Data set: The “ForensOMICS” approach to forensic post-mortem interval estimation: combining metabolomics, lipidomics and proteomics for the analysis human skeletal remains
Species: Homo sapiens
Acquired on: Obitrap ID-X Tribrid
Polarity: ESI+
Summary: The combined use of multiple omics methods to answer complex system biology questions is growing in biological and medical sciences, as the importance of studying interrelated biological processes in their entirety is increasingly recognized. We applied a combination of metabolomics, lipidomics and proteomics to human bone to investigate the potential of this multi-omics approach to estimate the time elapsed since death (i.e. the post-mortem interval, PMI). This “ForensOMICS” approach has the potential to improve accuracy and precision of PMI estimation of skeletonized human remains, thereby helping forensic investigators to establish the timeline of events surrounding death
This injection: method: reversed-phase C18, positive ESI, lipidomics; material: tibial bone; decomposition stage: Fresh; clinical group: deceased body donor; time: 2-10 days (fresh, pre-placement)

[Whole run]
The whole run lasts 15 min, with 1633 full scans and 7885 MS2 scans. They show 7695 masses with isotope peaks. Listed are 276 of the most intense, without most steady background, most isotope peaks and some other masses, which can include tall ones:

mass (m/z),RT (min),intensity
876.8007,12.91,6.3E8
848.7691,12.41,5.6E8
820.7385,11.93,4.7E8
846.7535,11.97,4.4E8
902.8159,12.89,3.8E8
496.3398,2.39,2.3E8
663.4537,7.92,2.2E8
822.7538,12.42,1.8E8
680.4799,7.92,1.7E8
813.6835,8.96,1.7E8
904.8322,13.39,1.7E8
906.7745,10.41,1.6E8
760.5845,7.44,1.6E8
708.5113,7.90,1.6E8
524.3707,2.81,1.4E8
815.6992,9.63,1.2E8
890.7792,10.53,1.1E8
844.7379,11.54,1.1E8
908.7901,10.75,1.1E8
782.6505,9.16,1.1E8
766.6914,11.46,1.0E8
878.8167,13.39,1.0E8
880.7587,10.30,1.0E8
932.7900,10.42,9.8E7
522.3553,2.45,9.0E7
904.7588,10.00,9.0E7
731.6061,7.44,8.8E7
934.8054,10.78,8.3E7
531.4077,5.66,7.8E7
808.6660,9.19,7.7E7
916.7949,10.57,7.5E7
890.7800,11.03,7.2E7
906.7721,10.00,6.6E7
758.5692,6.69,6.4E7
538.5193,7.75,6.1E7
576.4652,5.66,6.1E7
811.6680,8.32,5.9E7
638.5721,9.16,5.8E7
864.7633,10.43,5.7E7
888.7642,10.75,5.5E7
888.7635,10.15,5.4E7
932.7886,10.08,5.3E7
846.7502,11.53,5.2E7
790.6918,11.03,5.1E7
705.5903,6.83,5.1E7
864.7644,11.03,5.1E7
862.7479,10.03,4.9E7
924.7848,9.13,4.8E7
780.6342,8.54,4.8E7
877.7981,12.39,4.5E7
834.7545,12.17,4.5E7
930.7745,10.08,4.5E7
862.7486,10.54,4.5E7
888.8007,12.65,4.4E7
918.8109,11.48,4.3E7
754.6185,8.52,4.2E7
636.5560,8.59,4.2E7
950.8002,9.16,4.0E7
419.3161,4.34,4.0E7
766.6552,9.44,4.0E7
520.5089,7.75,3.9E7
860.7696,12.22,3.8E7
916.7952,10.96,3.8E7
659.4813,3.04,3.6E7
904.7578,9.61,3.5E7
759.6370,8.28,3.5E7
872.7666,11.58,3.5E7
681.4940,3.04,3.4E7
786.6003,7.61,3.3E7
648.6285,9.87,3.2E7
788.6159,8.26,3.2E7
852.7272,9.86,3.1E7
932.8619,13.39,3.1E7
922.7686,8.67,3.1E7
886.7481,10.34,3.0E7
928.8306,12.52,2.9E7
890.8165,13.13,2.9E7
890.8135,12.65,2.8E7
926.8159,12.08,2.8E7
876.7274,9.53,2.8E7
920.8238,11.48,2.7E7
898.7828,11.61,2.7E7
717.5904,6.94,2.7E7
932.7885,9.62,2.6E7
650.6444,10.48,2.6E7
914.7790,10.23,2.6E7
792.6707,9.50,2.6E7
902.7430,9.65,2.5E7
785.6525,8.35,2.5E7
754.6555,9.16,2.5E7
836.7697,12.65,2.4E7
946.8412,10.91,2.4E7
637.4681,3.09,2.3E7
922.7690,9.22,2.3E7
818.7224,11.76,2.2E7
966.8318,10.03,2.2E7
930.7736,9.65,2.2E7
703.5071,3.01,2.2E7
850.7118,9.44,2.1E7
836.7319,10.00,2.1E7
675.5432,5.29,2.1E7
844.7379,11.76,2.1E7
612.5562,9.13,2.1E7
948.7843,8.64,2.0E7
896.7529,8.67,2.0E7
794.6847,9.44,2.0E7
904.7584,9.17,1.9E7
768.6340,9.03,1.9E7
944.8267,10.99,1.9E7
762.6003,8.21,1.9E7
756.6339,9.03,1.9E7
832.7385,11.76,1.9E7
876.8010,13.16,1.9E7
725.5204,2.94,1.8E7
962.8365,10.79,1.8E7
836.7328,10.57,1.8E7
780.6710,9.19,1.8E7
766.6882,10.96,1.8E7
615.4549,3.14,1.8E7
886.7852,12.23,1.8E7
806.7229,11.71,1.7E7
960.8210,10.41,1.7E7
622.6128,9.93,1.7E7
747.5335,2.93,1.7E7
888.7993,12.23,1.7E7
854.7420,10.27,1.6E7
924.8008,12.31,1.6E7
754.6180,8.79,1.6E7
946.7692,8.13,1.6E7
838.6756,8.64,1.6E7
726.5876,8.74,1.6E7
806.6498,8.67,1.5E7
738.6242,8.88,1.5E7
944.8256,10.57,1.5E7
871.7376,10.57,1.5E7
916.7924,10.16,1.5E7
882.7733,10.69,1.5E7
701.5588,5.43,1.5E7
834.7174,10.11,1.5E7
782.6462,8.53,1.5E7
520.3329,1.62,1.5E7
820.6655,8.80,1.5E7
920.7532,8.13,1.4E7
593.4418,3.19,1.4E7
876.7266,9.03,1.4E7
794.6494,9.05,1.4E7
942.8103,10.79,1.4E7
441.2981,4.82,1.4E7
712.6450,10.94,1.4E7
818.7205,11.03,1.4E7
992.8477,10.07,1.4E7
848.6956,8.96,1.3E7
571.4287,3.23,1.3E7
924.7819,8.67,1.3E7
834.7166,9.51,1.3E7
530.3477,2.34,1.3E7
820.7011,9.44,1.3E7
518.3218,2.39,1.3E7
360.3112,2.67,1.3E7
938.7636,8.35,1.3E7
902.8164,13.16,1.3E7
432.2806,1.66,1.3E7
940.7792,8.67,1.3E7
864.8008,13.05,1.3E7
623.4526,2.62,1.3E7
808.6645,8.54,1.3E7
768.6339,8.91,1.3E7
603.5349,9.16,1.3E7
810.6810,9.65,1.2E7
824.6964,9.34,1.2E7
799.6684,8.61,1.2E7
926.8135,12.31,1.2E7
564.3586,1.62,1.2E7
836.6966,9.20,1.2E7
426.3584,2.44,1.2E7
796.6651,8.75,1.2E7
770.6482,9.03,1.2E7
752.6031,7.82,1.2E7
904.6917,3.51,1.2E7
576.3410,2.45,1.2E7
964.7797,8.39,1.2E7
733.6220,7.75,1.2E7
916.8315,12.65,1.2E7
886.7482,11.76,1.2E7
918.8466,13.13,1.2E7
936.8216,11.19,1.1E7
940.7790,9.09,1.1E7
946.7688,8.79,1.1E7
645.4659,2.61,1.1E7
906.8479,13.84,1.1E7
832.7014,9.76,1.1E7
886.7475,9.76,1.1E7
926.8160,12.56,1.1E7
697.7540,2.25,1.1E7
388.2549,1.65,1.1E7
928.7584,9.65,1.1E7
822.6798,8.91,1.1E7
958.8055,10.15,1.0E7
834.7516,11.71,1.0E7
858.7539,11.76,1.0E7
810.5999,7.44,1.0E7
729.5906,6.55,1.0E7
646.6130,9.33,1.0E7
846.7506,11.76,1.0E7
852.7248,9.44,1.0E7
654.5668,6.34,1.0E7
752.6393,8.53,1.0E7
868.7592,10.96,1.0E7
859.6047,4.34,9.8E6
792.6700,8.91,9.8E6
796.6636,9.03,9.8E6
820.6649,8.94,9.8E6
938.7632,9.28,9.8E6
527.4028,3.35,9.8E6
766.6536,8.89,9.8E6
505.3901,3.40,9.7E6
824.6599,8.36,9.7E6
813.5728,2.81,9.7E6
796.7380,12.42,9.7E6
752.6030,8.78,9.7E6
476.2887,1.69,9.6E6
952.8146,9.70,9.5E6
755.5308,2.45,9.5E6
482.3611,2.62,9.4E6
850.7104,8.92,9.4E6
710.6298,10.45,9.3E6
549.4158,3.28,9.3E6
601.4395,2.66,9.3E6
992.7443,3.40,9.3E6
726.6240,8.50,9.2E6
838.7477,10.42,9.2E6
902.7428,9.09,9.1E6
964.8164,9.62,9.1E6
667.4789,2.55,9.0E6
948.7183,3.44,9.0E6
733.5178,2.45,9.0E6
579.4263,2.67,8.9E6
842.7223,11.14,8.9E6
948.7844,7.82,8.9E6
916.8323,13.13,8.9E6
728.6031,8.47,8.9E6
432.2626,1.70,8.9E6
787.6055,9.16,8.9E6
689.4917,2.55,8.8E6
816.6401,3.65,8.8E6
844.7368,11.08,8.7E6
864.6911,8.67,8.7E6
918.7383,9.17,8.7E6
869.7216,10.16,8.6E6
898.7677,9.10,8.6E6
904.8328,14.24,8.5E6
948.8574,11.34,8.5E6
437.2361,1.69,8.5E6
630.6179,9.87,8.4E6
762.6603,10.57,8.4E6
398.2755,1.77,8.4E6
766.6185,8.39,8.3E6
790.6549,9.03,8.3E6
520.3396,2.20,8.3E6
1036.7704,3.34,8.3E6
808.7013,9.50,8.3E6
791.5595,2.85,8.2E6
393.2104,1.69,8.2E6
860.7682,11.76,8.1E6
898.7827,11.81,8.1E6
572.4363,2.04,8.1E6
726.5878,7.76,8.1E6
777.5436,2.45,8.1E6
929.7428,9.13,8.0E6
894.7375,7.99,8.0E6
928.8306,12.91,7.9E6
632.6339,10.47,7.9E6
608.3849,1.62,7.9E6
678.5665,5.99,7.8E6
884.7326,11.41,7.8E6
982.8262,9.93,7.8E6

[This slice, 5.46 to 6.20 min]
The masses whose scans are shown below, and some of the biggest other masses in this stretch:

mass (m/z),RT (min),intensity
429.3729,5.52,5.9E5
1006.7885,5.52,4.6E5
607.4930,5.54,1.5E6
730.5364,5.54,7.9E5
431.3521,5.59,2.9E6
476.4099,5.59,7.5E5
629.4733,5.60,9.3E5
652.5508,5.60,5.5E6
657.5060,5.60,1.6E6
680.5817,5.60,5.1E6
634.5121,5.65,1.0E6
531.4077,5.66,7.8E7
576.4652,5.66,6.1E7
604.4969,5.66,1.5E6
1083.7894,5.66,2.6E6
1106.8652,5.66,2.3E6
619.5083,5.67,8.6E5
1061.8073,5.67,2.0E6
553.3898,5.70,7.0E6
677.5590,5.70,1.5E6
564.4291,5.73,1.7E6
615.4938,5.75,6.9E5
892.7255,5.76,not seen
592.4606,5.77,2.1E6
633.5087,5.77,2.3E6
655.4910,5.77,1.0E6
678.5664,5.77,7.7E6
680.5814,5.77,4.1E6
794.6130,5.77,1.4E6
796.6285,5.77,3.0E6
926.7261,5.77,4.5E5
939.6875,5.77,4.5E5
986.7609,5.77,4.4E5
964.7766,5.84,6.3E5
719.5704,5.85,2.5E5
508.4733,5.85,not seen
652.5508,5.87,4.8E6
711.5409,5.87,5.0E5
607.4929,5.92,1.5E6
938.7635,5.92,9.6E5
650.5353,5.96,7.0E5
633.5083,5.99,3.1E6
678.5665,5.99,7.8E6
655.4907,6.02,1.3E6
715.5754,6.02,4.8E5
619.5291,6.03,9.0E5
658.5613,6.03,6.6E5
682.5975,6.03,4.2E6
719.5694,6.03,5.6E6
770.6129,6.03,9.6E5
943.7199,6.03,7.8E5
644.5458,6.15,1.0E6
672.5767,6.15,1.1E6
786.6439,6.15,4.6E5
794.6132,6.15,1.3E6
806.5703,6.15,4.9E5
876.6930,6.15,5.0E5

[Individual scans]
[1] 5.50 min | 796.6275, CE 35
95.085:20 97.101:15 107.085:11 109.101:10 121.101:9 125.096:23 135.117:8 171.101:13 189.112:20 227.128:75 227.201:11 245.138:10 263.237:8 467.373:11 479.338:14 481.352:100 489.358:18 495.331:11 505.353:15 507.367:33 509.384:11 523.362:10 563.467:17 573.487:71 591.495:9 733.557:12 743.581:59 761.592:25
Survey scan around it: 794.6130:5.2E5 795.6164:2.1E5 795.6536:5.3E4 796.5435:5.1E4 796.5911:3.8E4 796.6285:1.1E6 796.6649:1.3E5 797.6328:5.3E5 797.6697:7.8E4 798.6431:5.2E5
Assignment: Best ion formula, uncertain: C46H86NO9+.
Fragment ions:
761.592 = C46H81O8+
743.581 = C46H79O7+
733.557 = C44H77O8+
591.495 = C37H67O5+
573.487 = C37H65O4+
563.467 = C35H63O5+
523.362 = C30H51O7+
509.384 = C30H53O6+
507.367 = C30H51O6+
495.331 = C28H47O7+
481.352 = C28H49O6+
479.338 = C28H47O6+
467.373 = C28H51O5+
263.237 = C18H31O+
245.138 = C12H21O5+
227.201 = C14H27O2+
227.128 = C12H19O4+
189.112 = C9H17O4+
171.101 = C9H15O3+
135.117 = C10H15+
125.096 = C8H13O+
121.101 = C9H13+
109.101 = C8H13+
107.085 = C8H11+
97.101 = C7H13+
95.085 = C7H11+

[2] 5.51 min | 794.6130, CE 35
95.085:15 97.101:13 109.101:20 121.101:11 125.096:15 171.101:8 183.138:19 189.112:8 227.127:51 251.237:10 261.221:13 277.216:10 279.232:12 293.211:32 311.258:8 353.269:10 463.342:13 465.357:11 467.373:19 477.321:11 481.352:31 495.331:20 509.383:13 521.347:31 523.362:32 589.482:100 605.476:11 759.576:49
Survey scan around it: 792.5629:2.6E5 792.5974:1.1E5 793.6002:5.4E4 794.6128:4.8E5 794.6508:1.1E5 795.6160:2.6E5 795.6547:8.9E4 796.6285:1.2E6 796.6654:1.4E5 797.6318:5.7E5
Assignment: Precursor loses H2O + NH3 to 759.576. Fragments with one fitting formula: 171.101 C9H15O3+, 125.096 C8H13O+, 121.101 C9H13+, 109.101 C8H13+, 97.101 C7H13+, 95.085 C7H11+.

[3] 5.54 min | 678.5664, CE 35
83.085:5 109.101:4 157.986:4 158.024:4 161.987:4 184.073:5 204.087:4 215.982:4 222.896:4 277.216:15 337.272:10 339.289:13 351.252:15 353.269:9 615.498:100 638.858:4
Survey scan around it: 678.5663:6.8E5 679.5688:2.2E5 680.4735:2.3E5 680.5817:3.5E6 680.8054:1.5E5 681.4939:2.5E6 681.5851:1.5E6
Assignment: Best ion formula, uncertain: C41H76NO6+.
Fragment ions:
615.498 = C39H67O5+
353.269 = C21H37O4+
351.252 = C21H35O4+
339.289 = C21H39O3+
337.272 = C21H37O3+
277.216 = C18H29O2+
109.101 = C8H13+
83.085 = C6H11+

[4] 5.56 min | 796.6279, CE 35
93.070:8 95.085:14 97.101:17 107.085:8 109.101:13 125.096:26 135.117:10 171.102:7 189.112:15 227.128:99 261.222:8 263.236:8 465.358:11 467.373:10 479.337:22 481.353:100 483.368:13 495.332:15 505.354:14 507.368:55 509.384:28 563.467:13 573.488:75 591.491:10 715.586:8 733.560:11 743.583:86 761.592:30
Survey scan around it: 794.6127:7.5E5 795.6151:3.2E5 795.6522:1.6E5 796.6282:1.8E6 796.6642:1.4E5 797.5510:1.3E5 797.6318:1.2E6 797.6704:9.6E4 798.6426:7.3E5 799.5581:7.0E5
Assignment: Best ion formula, uncertain: C46H86NO9+.
Fragment ions:
761.592 = C46H81O8+
743.583 = C46H79O7+
733.560 = C44H77O8+
715.586 = C45H79O6+
573.488 = C37H65O4+
563.467 = C35H63O5+
509.384 = C30H53O6+
507.368 = C30H51O6+
495.332 = C28H47O7+
483.368 = C28H51O6+
481.353 = C28H49O6+
479.337 = C28H47O6+
467.373 = C28H51O5+
465.358 = C28H49O5+
263.236 = C18H31O+
261.222 = C18H29O+
227.128 = C12H19O4+
189.112 = C9H17O4+
171.102 = C9H15O3+
135.117 = C10H15+
125.096 = C8H13O+
109.101 = C8H13+
107.085 = C8H11+
97.101 = C7H13+
95.085 = C7H11+
93.070 = C7H9+

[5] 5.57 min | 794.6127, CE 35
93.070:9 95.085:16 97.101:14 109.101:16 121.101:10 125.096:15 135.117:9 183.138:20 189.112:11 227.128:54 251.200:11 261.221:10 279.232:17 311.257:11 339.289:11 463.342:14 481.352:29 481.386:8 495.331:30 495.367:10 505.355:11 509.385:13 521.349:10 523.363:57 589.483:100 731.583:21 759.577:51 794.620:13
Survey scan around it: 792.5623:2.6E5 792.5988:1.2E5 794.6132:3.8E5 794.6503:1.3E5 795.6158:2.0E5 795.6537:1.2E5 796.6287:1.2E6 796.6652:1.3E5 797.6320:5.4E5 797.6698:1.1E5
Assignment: Precursor loses H2O + NH3 to 759.577. Fragments with one fitting formula: 135.117 C10H15+, 125.096 C8H13O+, 121.101 C9H13+, 109.101 C8H13+, 97.101 C7H13+, 95.085 C7H11+, 93.070 C7H9+.

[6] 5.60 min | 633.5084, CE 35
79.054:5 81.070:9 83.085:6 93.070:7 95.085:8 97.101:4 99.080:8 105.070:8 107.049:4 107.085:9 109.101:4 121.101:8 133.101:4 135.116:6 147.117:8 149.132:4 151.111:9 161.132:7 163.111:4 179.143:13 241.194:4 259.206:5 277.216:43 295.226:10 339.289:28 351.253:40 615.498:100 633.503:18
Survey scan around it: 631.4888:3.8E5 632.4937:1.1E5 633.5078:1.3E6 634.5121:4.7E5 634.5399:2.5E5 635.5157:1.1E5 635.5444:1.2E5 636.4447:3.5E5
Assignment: Composition C39H69O6+; not identified further. Estimated probability 0.99. Likely class: Glycerolipids.
Fragment ions:
633.503 = C39H69O6+ precursor
615.498 = C39H67O5+
351.253 = C21H35O4+
339.289 = C21H39O3+
295.226 = C18H31O3+
277.216 = C18H29O2+
259.206 = C18H27O+
179.143 = C12H19O+
163.111 = C11H15O+
161.132 = C12H17+
151.111 = C10H15O+
147.117 = C11H15+
135.116 = C10H15+
121.101 = C9H13+
109.101 = C8H13+
107.085 = C8H11+
105.070 = C8H9+
99.080 = C6H11O+
95.085 = C7H11+
93.070 = C7H9+
83.085 = C6H11+
81.070 = C6H9+
79.054 = C6H7+

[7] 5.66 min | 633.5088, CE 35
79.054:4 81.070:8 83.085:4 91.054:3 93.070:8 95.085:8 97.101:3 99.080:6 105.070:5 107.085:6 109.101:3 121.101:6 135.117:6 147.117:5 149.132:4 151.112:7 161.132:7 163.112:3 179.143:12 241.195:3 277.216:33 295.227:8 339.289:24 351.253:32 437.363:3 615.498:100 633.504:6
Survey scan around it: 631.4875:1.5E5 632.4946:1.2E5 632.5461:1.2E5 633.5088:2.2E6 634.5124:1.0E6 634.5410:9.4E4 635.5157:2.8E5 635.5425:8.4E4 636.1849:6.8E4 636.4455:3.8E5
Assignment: Composition C39H69O6+; not identified further. Estimated probability 0.99. Likely class: Glycerolipids.
Fragment ions:
633.504 = C39H69O6+ precursor
615.498 = C39H67O5+
351.253 = C21H35O4+
339.289 = C21H39O3+
295.227 = C18H31O3+
277.216 = C18H29O2+
179.143 = C12H19O+
161.132 = C12H17+
151.112 = C10H15O+
149.132 = C11H17+
147.117 = C11H15+
135.117 = C10H15+
121.101 = C9H13+
107.085 = C8H11+
105.070 = C8H9+
99.080 = C6H11O+
95.085 = C7H11+
93.070 = C7H9+
81.070 = C6H9+

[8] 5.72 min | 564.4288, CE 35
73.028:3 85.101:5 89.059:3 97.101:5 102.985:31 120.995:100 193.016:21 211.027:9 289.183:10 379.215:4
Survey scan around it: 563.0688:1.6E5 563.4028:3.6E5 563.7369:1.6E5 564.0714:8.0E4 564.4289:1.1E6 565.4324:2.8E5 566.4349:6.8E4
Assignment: Composition C30H62NO6S+; not identified further. Estimated probability 0.92.
Fragment ions:
379.215 = C18H35O6S+
289.183 = C15H29O3S+
211.027 = C6H11O6S+
193.016 = C6H9O5S+
120.995 = C3H5O3S+
102.985 = C3H3O2S+
97.101 = C7H13+
85.101 = C6H13+

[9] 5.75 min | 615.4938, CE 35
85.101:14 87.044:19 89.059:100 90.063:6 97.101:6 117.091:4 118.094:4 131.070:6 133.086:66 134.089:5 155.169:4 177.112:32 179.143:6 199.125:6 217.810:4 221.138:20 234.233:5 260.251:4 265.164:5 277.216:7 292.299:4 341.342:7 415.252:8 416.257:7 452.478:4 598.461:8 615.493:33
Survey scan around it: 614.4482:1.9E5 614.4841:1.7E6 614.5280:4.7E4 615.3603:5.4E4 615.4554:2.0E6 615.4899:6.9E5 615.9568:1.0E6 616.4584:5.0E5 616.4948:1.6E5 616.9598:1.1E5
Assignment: Fragments with one fitting formula: 133.086 C6H13O3+, 131.070 C6H11O3+, 97.101 C7H13+, 89.059 C4H9O2+, 87.044 C4H7O2+, 85.101 C6H13+. Possible markers: 133.086 (polyethylene glycol unit), 89.059 (polyethylene glycol unit). The spectrum may be mixed.

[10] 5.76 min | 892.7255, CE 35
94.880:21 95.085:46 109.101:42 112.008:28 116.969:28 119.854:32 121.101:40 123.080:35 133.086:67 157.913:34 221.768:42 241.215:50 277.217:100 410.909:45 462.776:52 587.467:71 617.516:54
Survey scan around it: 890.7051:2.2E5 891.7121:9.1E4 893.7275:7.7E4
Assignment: Fragments with one fitting formula: 133.086 C6H13O3+, 121.101 C9H13+, 109.101 C8H13+, 95.085 C7H11+. Possible markers: 133.086 (polyethylene glycol unit).

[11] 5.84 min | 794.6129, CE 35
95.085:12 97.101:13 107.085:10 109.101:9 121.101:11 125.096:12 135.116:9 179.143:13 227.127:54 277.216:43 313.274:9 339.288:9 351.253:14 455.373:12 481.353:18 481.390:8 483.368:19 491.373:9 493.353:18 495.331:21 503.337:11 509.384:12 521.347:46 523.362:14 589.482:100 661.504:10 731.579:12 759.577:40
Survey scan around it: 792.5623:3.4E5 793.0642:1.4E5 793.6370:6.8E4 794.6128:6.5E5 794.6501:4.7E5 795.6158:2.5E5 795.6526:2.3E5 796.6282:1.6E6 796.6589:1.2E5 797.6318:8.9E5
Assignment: Fragments with one fitting formula: 135.116 C10H15+, 125.096 C8H13O+, 121.101 C9H13+, 109.101 C8H13+, 107.085 C8H11+, 97.101 C7H13+, 95.085 C7H11+.

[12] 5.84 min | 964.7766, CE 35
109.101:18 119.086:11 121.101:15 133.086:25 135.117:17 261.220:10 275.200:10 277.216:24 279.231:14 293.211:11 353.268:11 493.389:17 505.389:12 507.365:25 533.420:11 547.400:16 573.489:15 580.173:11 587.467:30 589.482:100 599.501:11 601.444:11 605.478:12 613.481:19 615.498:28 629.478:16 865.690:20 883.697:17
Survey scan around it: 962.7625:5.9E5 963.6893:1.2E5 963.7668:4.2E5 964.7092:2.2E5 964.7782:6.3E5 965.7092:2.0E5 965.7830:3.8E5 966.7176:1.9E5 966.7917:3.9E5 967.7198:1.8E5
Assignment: Fragments with one fitting formula: 135.117 C10H15+, 133.086 C6H13O3+, 121.101 C9H13+, 119.086 C9H11+, 109.101 C8H13+. Possible markers: 133.086 (polyethylene glycol unit).

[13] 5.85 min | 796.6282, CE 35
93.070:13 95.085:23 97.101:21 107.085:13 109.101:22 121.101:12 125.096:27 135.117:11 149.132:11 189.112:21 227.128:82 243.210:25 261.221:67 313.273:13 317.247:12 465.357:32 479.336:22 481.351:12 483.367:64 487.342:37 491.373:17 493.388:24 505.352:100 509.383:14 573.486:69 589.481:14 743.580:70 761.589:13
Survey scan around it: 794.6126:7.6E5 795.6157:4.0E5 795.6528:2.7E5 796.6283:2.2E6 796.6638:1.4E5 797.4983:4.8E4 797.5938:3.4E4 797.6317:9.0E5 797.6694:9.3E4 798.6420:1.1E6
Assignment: Best ion formula, uncertain: C46H86NO9+. Estimated probability 0.85.
Fragment ions:
761.589 = C46H81O8+
743.580 = C46H79O7+
589.481 = C37H65O5+
573.486 = C37H65O4+
509.383 = C30H53O6+
493.388 = C30H53O5+
491.373 = C30H51O5+
483.367 = C28H51O6+
481.351 = C28H49O6+
479.336 = C28H47O6+
465.357 = C28H49O5+
317.247 = C21H33O2+
313.273 = C19H37O3+
261.221 = C18H29O+
243.210 = C18H27+
227.128 = C12H19O4+
189.112 = C9H17O4+
149.132 = C11H17+
135.117 = C10H15+
125.096 = C8H13O+
121.101 = C9H13+
109.101 = C8H13+
107.085 = C8H11+
97.101 = C7H13+
95.085 = C7H11+
93.070 = C7H9+

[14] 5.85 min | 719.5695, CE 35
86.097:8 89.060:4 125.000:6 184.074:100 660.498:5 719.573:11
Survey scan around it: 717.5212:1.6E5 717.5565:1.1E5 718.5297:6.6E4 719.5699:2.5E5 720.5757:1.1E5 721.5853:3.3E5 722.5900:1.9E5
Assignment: Ion C39H80N2O7P+, likely [M+H]+ of C39H79N2O7P; structure open. Estimated probability 0.90.
Fragment ions:
719.573 = C39H80N2O7P+ precursor
125.000 = C2H6O4P+
86.097 = C5H12N+

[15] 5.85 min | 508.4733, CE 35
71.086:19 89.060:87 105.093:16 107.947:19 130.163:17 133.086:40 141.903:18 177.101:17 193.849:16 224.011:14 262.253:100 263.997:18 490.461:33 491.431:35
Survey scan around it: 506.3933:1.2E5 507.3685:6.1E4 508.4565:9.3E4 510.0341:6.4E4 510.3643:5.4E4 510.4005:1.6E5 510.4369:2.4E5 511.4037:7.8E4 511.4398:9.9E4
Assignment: Best ion formula, uncertain: C32H62NO3+. Estimated probability 0.66.
Fragment ions:
490.461 = C32H60NO2+
262.253 = C18H32N+
71.086 = C5H11+

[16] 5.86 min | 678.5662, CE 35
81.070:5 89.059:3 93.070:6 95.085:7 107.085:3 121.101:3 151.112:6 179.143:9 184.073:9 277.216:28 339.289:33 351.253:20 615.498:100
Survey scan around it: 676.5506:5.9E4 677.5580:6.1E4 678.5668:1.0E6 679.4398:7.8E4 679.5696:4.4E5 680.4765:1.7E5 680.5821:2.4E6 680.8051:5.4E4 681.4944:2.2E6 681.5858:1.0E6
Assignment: Best ion formula, uncertain: C41H76NO6+.
Fragment ions:
615.498 = C39H67O5+
351.253 = C21H35O4+
339.289 = C21H39O3+
277.216 = C18H29O2+
179.143 = C12H19O+
151.112 = C10H15O+
95.085 = C7H11+
93.070 = C7H9+
81.070 = C6H9+

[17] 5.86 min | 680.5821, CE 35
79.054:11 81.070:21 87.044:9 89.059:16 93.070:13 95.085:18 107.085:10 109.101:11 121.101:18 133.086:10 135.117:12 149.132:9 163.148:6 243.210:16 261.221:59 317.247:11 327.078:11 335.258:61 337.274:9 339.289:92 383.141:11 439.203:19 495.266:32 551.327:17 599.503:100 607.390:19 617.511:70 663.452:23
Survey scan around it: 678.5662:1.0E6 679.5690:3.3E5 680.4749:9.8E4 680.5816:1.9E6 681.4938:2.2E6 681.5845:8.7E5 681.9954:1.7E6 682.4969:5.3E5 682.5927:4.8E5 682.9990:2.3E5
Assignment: Ion C41H78NO6+, likely [M+NH4]+ of C41H74O6; structure open. Estimated probability 0.80.
Fragment ions:
617.511 = C39H69O5+
599.503 = C39H67O4+
339.289 = C21H39O3+
337.274 = C21H37O3+
335.258 = C21H35O3+
317.247 = C21H33O2+
261.221 = C18H29O+
243.210 = C18H27+
163.148 = C12H19+
149.132 = C11H17+
135.117 = C10H15+
121.101 = C9H13+
109.101 = C8H13+
107.085 = C8H11+
95.085 = C7H11+
93.070 = C7H9+
87.044 = C4H7O2+
81.070 = C6H9+
79.054 = C6H7+

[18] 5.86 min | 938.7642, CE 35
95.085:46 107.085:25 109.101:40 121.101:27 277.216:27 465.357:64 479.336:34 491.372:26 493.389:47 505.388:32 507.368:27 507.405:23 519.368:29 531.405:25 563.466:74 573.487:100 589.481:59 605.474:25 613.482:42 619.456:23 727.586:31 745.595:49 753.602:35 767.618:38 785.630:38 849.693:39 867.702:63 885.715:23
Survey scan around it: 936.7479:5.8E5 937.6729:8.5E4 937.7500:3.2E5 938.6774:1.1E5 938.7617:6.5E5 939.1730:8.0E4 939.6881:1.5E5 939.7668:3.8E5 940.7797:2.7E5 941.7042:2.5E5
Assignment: Fragments with one fitting formula: 121.101 C9H13+, 109.101 C8H13+, 107.085 C8H11+, 95.085 C7H11+.

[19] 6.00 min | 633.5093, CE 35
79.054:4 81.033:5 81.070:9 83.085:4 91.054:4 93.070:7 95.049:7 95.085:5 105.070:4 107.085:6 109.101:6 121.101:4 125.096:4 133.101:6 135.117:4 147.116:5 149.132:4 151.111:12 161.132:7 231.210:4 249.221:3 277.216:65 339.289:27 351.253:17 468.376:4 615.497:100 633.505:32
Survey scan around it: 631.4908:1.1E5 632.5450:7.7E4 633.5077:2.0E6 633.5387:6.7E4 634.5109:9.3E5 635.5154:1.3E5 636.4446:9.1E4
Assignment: Composition C39H69O6+; not identified further. Estimated probability 0.99. Likely class: Glycerolipids.
Fragment ions:
633.505 = C39H69O6+ precursor
615.497 = C39H67O5+
351.253 = C21H35O4+
339.289 = C21H39O3+
277.216 = C18H29O2+
161.132 = C12H17+
151.111 = C10H15O+
147.116 = C11H15+
133.101 = C10H13+
121.101 = C9H13+
109.101 = C8H13+
107.085 = C8H11+
95.085 = C7H11+
95.049 = C6H7O+
93.070 = C7H9+
83.085 = C6H11+
81.070 = C6H9+
81.033 = C5H5O+
79.054 = C6H7+

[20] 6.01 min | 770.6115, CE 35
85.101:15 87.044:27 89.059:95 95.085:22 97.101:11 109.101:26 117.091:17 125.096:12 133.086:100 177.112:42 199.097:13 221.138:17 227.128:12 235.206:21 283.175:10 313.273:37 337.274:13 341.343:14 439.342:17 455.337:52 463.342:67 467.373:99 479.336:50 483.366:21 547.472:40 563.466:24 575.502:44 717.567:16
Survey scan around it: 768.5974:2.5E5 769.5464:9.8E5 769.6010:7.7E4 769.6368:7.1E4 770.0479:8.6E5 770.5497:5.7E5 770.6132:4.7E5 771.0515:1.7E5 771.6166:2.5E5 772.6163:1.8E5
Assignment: Fragments with one fitting formula: 133.086 C6H13O3+, 125.096 C8H13O+, 117.091 C6H13O2+, 109.101 C8H13+, 97.101 C7H13+, 95.085 C7H11+, 89.059 C4H9O2+, 87.044 C4H7O2+, 85.101 C6H13+. Possible markers: 133.086 (polyethylene glycol unit), 89.059 (polyethylene glycol unit). The spectrum may be mixed.

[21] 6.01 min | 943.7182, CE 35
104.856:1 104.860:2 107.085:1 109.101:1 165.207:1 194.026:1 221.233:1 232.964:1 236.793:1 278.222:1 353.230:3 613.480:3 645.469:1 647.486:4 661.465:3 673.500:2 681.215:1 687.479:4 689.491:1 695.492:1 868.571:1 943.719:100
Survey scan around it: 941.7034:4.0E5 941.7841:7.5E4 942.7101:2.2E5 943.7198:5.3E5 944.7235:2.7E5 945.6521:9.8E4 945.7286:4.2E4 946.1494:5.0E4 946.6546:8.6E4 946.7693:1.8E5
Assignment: Fragments with one fitting formula: 109.101 C8H13+, 107.085 C8H11+.

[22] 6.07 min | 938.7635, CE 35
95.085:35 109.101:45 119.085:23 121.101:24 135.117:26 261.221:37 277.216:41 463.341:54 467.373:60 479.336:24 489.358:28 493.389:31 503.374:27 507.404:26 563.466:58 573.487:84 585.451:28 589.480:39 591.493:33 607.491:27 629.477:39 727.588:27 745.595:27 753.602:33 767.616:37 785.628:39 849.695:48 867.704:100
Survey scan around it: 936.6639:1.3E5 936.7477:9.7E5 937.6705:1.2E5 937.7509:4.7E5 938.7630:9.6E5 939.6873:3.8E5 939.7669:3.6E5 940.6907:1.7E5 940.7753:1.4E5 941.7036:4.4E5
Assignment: Fragments with one fitting formula: 135.117 C10H15+, 121.101 C9H13+, 119.085 C9H11+, 109.101 C8H13+, 95.085 C7H11+.

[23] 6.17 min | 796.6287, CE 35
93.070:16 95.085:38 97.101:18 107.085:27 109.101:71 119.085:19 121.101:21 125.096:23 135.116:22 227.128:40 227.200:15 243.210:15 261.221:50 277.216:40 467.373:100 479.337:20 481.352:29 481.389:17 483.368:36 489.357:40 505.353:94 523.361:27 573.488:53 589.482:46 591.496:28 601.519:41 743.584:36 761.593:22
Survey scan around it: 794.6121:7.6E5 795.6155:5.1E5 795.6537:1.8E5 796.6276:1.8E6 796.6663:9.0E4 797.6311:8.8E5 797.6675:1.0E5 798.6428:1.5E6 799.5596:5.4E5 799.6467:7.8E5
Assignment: Best ion formula, uncertain: C46H86NO9+.
Fragment ions:
761.593 = C46H81O8+
601.519 = C39H69O4+
591.496 = C37H67O5+
589.482 = C37H65O5+
573.488 = C37H65O4+
523.361 = C30H51O7+
483.368 = C28H51O6+
481.389 = C29H53O5+
481.352 = C28H49O6+
479.337 = C28H47O6+
467.373 = C28H51O5+
277.216 = C18H29O2+
261.221 = C18H29O+
243.210 = C18H27+
227.200 = C14H27O2+
227.128 = C12H19O4+
135.116 = C10H15+
125.096 = C8H13O+
121.101 = C9H13+
119.085 = C9H11+
109.101 = C8H13+
107.085 = C8H11+
97.101 = C7H13+
95.085 = C7H11+
93.070 = C7H9+

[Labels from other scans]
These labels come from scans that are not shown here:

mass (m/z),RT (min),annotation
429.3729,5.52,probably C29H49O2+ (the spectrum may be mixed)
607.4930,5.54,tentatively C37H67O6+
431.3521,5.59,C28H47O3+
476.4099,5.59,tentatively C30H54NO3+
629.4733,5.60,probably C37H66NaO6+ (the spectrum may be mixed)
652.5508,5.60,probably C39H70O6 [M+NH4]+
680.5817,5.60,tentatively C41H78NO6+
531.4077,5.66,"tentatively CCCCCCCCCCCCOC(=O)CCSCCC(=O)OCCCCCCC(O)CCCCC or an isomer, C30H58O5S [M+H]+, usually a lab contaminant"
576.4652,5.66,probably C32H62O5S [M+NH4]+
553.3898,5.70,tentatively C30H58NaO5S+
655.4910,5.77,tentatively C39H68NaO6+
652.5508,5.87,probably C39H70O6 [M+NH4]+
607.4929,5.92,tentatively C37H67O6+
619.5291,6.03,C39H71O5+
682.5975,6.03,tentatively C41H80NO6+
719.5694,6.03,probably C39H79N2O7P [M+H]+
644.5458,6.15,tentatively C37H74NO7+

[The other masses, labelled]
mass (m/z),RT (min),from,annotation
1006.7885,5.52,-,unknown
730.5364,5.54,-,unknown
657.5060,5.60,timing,probably [M+Na]+ of the molecule that gives 652.5508 (C39H70O6)
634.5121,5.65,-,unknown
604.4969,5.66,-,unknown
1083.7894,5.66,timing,"probably [2M+Na]+ of the molecule that gives 531.4077 (tentatively CCCCCCCCCCCCOC(=O)CCSCCC(=O)OCCCCCCC(O)CCCCC or an isomer), usually a lab contaminant"
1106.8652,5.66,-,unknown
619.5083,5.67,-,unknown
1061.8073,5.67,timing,"probably [2M+H]+ of the molecule that gives 531.4077 (tentatively CCCCCCCCCCCCOC(=O)CCSCCC(=O)OCCCCCCC(O)CCCCC or an isomer), usually a lab contaminant"
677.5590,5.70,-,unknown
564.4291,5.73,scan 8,C30H62NO6S+
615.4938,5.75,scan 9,unknown
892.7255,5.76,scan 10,unknown
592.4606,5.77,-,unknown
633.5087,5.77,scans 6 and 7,C39H69O6+
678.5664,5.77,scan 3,tentatively C41H76NO6+
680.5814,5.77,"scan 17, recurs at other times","probably C41H74O6 [M+NH4]+ (perhaps background, or a peak's tail)"
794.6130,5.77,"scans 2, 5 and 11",unknown
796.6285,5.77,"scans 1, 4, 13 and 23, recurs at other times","tentatively C46H86NO9+ (perhaps background, or a peak's tail)"
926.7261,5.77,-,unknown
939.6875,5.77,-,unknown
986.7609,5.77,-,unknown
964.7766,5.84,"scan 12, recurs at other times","unknown (perhaps background, or a peak's tail)"
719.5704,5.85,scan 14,probably C39H79N2O7P [M+H]+
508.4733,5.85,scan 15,"tentatively C32H62NO3+ (not in the survey scan, so doubtful)"
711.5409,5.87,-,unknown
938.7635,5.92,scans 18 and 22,unknown
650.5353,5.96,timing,probably [M+NH4]+ of the molecule that gives 633.5083 (C39H68O6)
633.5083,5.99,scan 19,"C39H69O6+, which with 655.4907 and 650.5353 fits [M+H]+ of C39H68O6"
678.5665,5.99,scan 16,tentatively C41H76NO6+
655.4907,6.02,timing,probably [M+Na]+ of the molecule that gives 633.5083 (C39H68O6)
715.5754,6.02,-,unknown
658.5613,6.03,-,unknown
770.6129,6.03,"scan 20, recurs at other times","unknown (perhaps background, or a peak's tail)"
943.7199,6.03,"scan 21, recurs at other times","unknown (perhaps background, or a peak's tail)"
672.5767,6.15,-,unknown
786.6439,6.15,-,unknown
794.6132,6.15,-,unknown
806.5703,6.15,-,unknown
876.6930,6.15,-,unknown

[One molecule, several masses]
- At 5.60 min, 2 masses probably come from one molecule, C39H70O6: 652.5508 [M+NH4]+ and 657.5060 [M+Na]+.
- At 5.66 min, 3 masses probably come from one molecule, tentatively CCCCCCCCCCCCOC(=O)CCSCCC(=O)OCCCCCCC(O)CCCCC or an isomer (C30H58O5S), usually a lab contaminant: 531.4077 [M+H]+, 1061.8073 [2M+H]+ and 1083.7894 [2M+Na]+.
- At 5.99 min, 3 masses probably come from one molecule, C39H68O6: 633.5083 [M+H]+, 655.4907 [M+Na]+ and 650.5353 [M+NH4]+.